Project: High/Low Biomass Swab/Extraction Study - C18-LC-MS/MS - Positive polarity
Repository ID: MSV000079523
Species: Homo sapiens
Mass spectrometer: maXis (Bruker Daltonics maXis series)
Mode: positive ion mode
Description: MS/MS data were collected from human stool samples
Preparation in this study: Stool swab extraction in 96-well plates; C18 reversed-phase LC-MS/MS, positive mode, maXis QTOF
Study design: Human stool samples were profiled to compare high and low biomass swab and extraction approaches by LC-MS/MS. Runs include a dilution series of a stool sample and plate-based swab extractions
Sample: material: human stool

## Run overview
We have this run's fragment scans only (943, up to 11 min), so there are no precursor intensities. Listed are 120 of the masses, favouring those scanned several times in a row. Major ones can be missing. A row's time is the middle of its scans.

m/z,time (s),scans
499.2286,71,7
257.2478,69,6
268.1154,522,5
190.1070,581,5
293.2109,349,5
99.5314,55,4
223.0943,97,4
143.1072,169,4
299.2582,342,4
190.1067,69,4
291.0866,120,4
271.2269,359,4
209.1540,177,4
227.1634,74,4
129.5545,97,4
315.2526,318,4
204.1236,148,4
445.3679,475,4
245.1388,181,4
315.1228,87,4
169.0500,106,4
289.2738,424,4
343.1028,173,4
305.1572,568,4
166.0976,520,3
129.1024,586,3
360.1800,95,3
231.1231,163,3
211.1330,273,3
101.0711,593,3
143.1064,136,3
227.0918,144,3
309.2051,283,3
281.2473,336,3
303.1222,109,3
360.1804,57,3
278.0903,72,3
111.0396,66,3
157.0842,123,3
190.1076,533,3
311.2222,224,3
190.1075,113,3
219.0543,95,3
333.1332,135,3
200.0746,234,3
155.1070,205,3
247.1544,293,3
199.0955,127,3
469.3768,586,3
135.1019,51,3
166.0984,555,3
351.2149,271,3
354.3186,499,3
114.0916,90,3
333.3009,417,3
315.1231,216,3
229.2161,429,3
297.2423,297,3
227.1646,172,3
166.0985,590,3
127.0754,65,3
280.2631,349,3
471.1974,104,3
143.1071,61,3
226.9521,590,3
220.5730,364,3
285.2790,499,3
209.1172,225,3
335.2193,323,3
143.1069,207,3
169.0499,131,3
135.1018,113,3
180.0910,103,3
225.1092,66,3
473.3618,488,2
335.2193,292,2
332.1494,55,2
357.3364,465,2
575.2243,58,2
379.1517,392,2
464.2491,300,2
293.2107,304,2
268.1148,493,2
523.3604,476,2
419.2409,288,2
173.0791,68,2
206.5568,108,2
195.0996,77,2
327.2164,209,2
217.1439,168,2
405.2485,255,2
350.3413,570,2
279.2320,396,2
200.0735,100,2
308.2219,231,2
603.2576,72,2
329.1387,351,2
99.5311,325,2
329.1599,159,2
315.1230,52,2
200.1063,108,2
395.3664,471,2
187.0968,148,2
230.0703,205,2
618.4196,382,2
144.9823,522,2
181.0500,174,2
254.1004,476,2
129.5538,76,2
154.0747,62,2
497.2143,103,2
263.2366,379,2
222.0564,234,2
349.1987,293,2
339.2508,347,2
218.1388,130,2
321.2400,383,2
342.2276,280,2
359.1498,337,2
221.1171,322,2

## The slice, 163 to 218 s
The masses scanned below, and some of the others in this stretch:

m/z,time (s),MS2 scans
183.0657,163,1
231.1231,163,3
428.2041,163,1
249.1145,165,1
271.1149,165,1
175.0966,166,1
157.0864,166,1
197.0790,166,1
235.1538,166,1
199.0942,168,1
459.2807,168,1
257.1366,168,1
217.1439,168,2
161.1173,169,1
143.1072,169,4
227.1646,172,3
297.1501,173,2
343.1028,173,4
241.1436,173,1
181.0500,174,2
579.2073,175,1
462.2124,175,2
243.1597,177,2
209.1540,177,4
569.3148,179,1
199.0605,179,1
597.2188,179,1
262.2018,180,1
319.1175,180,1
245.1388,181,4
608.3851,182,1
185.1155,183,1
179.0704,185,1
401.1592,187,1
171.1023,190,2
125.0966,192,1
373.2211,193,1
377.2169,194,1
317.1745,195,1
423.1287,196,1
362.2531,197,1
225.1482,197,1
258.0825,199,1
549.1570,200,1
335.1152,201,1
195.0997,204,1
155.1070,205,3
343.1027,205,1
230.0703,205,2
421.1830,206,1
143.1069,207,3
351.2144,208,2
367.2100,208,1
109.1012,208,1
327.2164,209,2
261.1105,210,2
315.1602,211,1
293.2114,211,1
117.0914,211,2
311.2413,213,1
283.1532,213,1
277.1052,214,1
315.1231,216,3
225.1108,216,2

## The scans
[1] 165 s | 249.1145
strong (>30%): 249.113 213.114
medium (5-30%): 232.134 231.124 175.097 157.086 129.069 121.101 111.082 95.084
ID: Best ion formula, uncertain: C14H17O4+. This scan alone may not settle the call.

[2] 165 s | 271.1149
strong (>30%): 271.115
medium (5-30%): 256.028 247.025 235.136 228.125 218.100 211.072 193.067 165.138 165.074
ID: Best ion formula, uncertain: C11H20NaO6+. Another ion of the same compound would help confirm this.

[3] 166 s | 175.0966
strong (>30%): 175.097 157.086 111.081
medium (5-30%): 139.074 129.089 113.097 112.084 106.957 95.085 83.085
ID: Ion C8H15O4+, likely [M+H]+ of C8H14O4; structure open. Estimated probability 0.91.
Fragment ions: 83.085 = C6H11+; 95.085 = C7H11+; 111.081 = C7H11O+; 113.097 = C7H13O+; 139.074 = C8H11O2+; 157.086 = C8H13O3+; 175.097 = C8H15O4+ precursor

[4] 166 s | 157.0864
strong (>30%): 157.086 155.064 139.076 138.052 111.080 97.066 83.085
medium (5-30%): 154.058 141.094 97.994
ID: Ion formula C8H13O3+; adduct and structure open. Some main peaks are unassigned, so the spectrum may be mixed.

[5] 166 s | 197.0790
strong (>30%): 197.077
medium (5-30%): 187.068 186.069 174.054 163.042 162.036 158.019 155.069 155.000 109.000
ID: Appears at about the same time as scan 3, and the two masses fit one molecule, C8H14O4, as [M+H]+ there and [M+Na]+ here. The ion is then C8H14NaO4+.

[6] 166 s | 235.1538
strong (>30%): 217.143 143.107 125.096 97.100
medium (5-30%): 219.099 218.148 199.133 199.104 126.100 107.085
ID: A weak lead: MG 8:0;O, C11H22O5, [M+H]+. Estimated probability 0.77.
Fragment ions: 97.100 = C7H13+; 107.085 = C8H11+; 125.096 = C8H13O+; 143.107 = C8H15O2+; 199.133 = C11H19O3+; 217.143 = C11H21O4+

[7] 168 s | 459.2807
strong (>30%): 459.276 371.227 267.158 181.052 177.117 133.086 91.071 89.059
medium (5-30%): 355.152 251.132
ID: Ion formula C20H43O11+; adduct and structure open. This scan alone may not settle the call. Some main peaks are unassigned, so the spectrum may be mixed.

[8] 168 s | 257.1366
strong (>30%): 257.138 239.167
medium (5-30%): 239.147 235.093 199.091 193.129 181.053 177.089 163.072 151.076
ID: Elutes with scan 6, and together they fit one molecule, C11H22O5, as [M+H]+ there and [M+Na]+ here. Without that clue: Best ion formula, uncertain: C13H21O5+. Another ion of the same compound would help confirm this. Some main peaks are unassigned, so the spectrum may be mixed.

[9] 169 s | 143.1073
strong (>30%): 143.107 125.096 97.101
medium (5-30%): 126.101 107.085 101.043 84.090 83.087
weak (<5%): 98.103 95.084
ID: Ion C8H15O2+, likely [M+H]+ of C8H14O2; structure open. This scan alone may not settle the call. Estimated probability 0.91.
Structure candidates for C8H14O2 [M+H]+, most likely first: 0.09 gamma-Octanolactone, CCCCC1CCC(=O)O1; 0.04 CCCC1CCCC(=O)O1; 0.87 something else
Fragment ions: 95.084 = C7H11+; 97.101 = C7H13+; 107.085 = C8H11+; 125.096 = C8H13O+; 143.107 = C8H15O2+ precursor

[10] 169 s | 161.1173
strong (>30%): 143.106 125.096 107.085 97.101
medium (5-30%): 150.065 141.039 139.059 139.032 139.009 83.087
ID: Ion C8H17O3+, likely [M+H]+ of C8H16O3; structure open. This scan alone may not settle the call. Estimated probability 0.86.
Structure candidates for C8H16O3 [M+H]+, most likely first: 0.15 3-Hydroxyoctanoic acid, CCCCCC(O)CC(=O)O; 0.12 1,2-dihydroxy-5-methylheptan-4-one, CCC(C)C(=O)CC(O)CO; 0.04 2,6-dihydroxy-2-methylheptan-3-one, CC(O)CCC(=O)C(C)(C)O; 0.69 something else
Fragment ions: 83.087 = C6H11+; 97.101 = C7H13+; 107.085 = C8H11+; 125.096 = C8H13O+; 143.106 = C8H15O2+

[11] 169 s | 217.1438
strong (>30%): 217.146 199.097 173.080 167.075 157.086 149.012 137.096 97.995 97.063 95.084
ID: Ion formula C11H21O4+; adduct and structure open. Another ion of the same compound would help confirm this.

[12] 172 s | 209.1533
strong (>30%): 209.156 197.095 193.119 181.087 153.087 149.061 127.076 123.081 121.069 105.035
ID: Best ion formula, uncertain: C13H21O2+. This scan alone may not settle the call. Some main peaks are unassigned, so the spectrum may be mixed.

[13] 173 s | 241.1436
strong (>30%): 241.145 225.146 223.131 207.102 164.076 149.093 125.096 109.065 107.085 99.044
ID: Best ion formula, uncertain: C13H21O4+. Some main peaks are unassigned, so the spectrum may be mixed.

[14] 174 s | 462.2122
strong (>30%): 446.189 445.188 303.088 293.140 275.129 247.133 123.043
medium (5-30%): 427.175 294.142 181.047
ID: Mass differences fit NH3 to 445.188, H2O + NH3 to 427.175. Formula: undetermined. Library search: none.

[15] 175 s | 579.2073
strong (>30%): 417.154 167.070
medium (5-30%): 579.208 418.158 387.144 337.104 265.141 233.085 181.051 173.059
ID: Best ion formula, uncertain: C28H35O13+. Another ion of the same compound would help confirm this. Estimated probability 0.77.
Fragment ions: 167.070 = C9H11O3+; 173.059 = C11H9O2+; 181.051 = C9H9O4+; 265.141 = C15H21O4+; 387.144 = C21H23O7+; 417.154 = C22H25O8+; 579.208 = C28H35O13+ precursor

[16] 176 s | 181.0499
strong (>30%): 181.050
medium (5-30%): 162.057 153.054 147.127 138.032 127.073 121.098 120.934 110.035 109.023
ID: Ion formula C9H9O4+; adduct and structure open.

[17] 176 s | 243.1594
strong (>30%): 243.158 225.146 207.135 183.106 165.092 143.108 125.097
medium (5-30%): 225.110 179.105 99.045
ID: Best ion formula, uncertain: C13H23O4+.

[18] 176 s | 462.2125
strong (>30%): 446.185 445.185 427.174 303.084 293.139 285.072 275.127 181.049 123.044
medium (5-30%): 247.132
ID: Best ion formula, uncertain: C24H32NO8+. Estimated probability 0.58.
Fragment ions: 123.044 = C7H7O2+; 181.049 = C9H9O4+; 247.132 = C15H19O3+; 275.127 = C16H19O4+; 293.139 = C16H21O5+; 303.084 = C16H15O6+; 427.174 = C24H27O7+; 445.185 = C24H29O8+; 446.185 = C23H28NO8+

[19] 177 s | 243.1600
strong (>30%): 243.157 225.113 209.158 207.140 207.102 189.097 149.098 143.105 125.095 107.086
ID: Best ion formula, uncertain: C13H23O4+. Some main peaks are unassigned, so the spectrum may be mixed.

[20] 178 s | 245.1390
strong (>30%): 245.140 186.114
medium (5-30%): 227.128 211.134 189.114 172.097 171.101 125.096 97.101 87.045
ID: Best ion formula, uncertain: C12H21O5+. This scan alone may not settle the call.

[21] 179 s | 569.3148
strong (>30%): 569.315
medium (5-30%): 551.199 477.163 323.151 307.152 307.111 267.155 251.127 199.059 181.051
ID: Best ion formula, uncertain: C24H50NaO13+. Another ion of the same compound would help confirm this.

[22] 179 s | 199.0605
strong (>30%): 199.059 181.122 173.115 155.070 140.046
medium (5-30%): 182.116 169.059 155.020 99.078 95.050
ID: Ion formula C9H11O5+; adduct and structure open. Some main peaks are unassigned, so the spectrum may be mixed.

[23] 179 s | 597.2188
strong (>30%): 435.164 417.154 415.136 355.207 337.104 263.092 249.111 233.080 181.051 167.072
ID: Best ion formula, uncertain: C28H37O14+. Estimated probability 0.81.
Structure candidates for C28H36O14 [M+H]+, most likely first: 0.07 COc1cc(C(=O)C2COC(c3cc(OC)c(OC4OC(CO)C(O)C(O)C4O)c(OC)c3)C2CO)cc(OC)c1O; 0.04 COc1cc(C(=O)C2COC(c3cc(OC)c(O)c(OC)c3)C2COC2OC(CO)C(O)C(O)C2O)cc(OC)c1O; 0.04 COc1cc(C2OCC(C(=O)c3c(OC)cc(OC4OC(CO)C(O)C(O)C4O)cc3OC)C2CO)cc(OC)c1O; 0.85 something else
Fragment ions: 181.051 = C9H9O4+; 233.080 = C13H13O4+; 249.111 = C14H17O4+; 263.092 = C14H15O5+; 355.207 = C26H27O+; 415.136 = C22H23O8+; 417.154 = C22H25O8+; 435.164 = C22H27O9+

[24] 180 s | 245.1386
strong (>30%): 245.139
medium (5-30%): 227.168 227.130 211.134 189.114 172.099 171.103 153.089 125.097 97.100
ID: Ion formula C12H21O5+; adduct and structure open. This scan alone may not settle the call.

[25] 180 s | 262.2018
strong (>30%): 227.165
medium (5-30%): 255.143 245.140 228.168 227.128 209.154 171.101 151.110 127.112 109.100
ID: Best ion formula, uncertain: C13H28NO4+. This scan alone may not settle the call. Estimated probability 0.79.
Fragment ions: 109.100 = C8H13+; 127.112 = C8H15O+; 209.154 = C13H21O2+; 227.165 = C13H23O3+

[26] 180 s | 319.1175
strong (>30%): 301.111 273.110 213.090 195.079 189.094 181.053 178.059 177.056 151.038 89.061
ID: Best ion formula, uncertain: C17H19O6+. Some main peaks are unassigned, so the spectrum may be mixed.

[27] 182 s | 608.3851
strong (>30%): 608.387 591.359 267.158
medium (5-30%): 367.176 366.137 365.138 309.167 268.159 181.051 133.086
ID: Best ion formula, uncertain: C26H58NO14+. Another ion of the same compound would help confirm this. Estimated probability 0.54.
Fragment ions: 133.086 = C6H13O3+; 181.051 = C9H9O4+; 267.158 = C15H23O4+; 309.167 = C17H25O5+; 591.359 = C26H55O14+; 608.387 = C26H58NO14+ precursor

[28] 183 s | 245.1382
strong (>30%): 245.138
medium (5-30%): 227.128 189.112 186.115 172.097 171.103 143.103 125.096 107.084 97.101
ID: Best ion formula, uncertain: C12H21O5+.

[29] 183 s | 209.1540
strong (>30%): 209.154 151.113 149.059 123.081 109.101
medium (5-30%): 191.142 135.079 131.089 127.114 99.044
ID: Ion formula C13H21O2+; adduct and structure open.

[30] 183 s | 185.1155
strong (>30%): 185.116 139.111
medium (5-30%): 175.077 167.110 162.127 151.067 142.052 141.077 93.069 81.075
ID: Formula: undetermined. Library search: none.

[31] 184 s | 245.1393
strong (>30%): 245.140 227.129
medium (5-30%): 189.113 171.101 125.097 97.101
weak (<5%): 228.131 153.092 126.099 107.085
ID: Ion formula C12H21O5+; adduct and structure open. Estimated probability 0.96.
Fragment ions: 97.101 = C7H13+; 107.085 = C8H11+; 125.097 = C8H13O+; 153.092 = C9H13O2+; 171.101 = C9H15O3+; 189.113 = C9H17O4+; 227.129 = C12H19O4+; 245.140 = C12H21O5+ precursor

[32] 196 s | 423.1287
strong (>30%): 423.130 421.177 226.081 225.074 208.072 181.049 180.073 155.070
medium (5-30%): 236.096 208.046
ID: Ranked ion formulas (unconfirmed): C14H24N4O9P+, score 0.10. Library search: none.

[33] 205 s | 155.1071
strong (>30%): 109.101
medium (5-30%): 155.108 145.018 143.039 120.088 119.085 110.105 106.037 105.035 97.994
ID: Ion C9H15O2+, likely [M+H]+ of C9H14O2; structure open. Estimated probability 0.77.
Structure candidates for C9H14O2 [M+H]+, most likely first: 0.09 Boschnialactone, CC1CCC2CC(=O)OCC12; 0.03 (2-Hydroxymethyl-cyclohexyl)-acetic acid lactone, O=C1CC2CCCCC2CO1; 0.88 something else
Fragment ions: 109.101 = C8H13+; 119.085 = C9H11+; 155.108 = C9H15O2+ precursor

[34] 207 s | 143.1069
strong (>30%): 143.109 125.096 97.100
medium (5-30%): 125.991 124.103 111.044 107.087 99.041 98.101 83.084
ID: Mass differences fit H2O to 125.096, CH2O2 to 97.100. Ranked ion formulas (unconfirmed): C8H15O2+, score 0.90. If right, neutral C8H14O2, [M+H]+. Under C8H15O2+: assigned ions: 125.096 C8H13O+, 97.100 C7H13+, 83.084 C6H11+. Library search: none.

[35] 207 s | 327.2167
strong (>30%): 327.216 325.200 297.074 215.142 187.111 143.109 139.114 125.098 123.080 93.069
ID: Best ion formula, uncertain: C18H31O5+. This scan alone may not settle the call. Some main peaks are unassigned, so the spectrum may be mixed.

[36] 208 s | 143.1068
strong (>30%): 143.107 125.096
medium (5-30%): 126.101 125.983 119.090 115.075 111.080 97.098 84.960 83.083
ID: Ion C8H15O2+, likely [M+H]+ of C8H14O2; structure open.

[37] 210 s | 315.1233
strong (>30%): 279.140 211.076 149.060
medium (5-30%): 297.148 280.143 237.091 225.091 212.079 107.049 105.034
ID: Ion C18H19O5+, likely [M+H]+ of C18H18O5; structure open. Estimated probability 0.81.
Structure candidates for C18H18O5 [M+H]+, most likely first: 0.21 Diethylene glycol dibenzoate, O=C(OCCOCCOC(=O)c1ccccc1)c1ccccc1; 0.03 2,2'-[Oxybis(2,1-ethanediyloxy)]dibenzaldehyde, O=Cc1ccccc1OCCOCCOc1ccccc1C=O; 0.76 something else
Fragment ions: 105.034 = C7H5O+; 107.049 = C7H7O+; 149.060 = C9H9O2+; 211.076 = C14H11O2+; 225.091 = C15H13O2+; 237.091 = C16H13O2+

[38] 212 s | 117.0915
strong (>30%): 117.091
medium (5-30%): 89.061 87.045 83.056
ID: Ion C6H13O2+, likely [M+H]+ of C6H12O2; structure open. This scan alone may not settle the call. Estimated probability 0.84.
Structure candidates for C6H12O2 [M+H]+, most likely first: 0.34 hexanoate, CCCCCC(=O)O; 0.10 Methyl pentanoate, CCCCC(=O)OC; 0.06 2-ethylbutyric acid, CCC(CC)C(=O)O; 0.04 4-Methylvaleric acid, CC(C)CCC(=O)O; 0.04 2-Methylvaleric Acid, CCCC(C)C(=O)O; 0.42 something else
Fragment ions: 87.045 = C4H7O2+; 89.061 = C4H9O2+; 117.091 = C6H13O2+ precursor

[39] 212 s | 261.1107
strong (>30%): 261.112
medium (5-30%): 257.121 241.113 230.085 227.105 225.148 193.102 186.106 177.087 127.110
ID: Best ion formula, uncertain: C13H18NaO4+. Another ion of the same compound would help confirm this. Some main peaks are unassigned, so the spectrum may be mixed.

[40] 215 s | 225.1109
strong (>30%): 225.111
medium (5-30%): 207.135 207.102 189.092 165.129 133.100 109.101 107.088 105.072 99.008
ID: Ion formula C10H18NaO4+; adduct and structure open. Another ion of the same compound would help confirm this.

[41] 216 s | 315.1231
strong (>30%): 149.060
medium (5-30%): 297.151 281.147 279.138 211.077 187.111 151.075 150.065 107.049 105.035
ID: Best ion formula, uncertain: C18H19O5+. Estimated probability 0.59.
Structure candidates for C18H18O5 [M+H]+, most likely first: 0.31 Diethylene glycol dibenzoate, O=C(OCCOCCOC(=O)c1ccccc1)c1ccccc1; 0.69 something else
Fragment ions: 107.049 = C7H7O+; 149.060 = C9H9O2+; 151.075 = C9H11O2+; 187.111 = C13H15O+; 211.077 = C14H11O2+

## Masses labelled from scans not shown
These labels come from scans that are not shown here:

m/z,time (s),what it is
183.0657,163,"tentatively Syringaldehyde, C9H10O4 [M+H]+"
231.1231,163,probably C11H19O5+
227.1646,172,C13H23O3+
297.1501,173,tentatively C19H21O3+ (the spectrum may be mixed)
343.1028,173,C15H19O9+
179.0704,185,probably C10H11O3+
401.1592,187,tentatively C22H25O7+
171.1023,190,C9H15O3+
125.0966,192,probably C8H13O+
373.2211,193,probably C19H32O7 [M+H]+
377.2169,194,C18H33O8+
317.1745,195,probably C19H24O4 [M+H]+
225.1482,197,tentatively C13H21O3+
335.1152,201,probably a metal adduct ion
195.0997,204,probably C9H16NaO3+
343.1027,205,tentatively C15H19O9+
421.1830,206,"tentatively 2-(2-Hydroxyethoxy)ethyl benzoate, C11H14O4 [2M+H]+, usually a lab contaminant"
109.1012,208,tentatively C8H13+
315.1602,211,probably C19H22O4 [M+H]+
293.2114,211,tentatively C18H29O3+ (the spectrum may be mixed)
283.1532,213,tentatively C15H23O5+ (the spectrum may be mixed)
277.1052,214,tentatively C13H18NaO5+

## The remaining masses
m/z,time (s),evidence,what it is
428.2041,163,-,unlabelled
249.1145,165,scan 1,tentatively C14H17O4+
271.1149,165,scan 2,tentatively C11H20NaO6+
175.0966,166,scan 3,probably C8H14O4 [M+H]+
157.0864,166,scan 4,probably C8H13O3+ (the spectrum may be mixed)
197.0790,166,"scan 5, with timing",probably [M+Na]+ of the molecule that gives 175.0966 (C8H14O4)
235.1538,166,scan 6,"tentatively MG 8:0;O, C11H22O5 [M+H]+"
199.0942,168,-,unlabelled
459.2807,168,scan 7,probably C20H43O11+ (the spectrum may be mixed)
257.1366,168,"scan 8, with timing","tentatively C13H21O5+ (the spectrum may be mixed), though it may just be [M+Na]+ of the molecule that gives 235.1538 (tentatively MG 8:0;O)"
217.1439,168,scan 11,probably C11H21O4+
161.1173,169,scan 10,probably C8H16O3 [M+H]+
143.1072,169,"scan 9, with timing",probably [M+H-H2O]+ of the molecule that gives 161.1173 (C8H16O3)
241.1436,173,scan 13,tentatively C13H21O4+ (the spectrum may be mixed)
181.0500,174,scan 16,probably C9H9O4+
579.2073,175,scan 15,tentatively C28H35O13+
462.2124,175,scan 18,tentatively C24H32NO8+
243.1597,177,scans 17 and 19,tentatively C13H23O4+
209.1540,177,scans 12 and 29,tentatively C13H21O2+ (the spectrum may be mixed)
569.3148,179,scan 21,tentatively C24H50NaO13+
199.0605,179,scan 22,probably C9H11O5+ (the spectrum may be mixed)
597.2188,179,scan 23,tentatively C28H37O14+
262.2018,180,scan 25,tentatively C13H28NO4+
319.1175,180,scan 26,tentatively C17H19O6+ (the spectrum may be mixed)
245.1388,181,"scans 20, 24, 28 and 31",tentatively C12H21O5+
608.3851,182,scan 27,tentatively C26H58NO14+
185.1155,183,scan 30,unlabelled
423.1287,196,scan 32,unlabelled
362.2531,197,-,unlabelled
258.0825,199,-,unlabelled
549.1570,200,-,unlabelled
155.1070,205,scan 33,probably C9H14O2 [M+H]+
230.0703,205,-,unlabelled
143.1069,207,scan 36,probably C8H14O2 [M+H]+
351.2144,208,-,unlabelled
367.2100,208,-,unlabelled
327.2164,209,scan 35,tentatively C18H31O5+ (the spectrum may be mixed)
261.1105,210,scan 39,tentatively C13H18NaO4+ (the spectrum may be mixed)
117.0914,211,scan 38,probably C6H12O2 [M+H]+
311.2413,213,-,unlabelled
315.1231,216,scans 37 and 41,probably C18H18O5 [M+H]+
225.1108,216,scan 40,probably C10H18NaO4+

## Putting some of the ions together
- At 166 s, 2 masses probably come from one molecule, C8H14O4: 175.0966 [M+H]+ and 197.0790 [M+Na]+.
- At 169 s, 2 masses probably come from one molecule, C8H16O3: 161.1173 [M+H]+ and 143.1072 [M+H-H2O]+.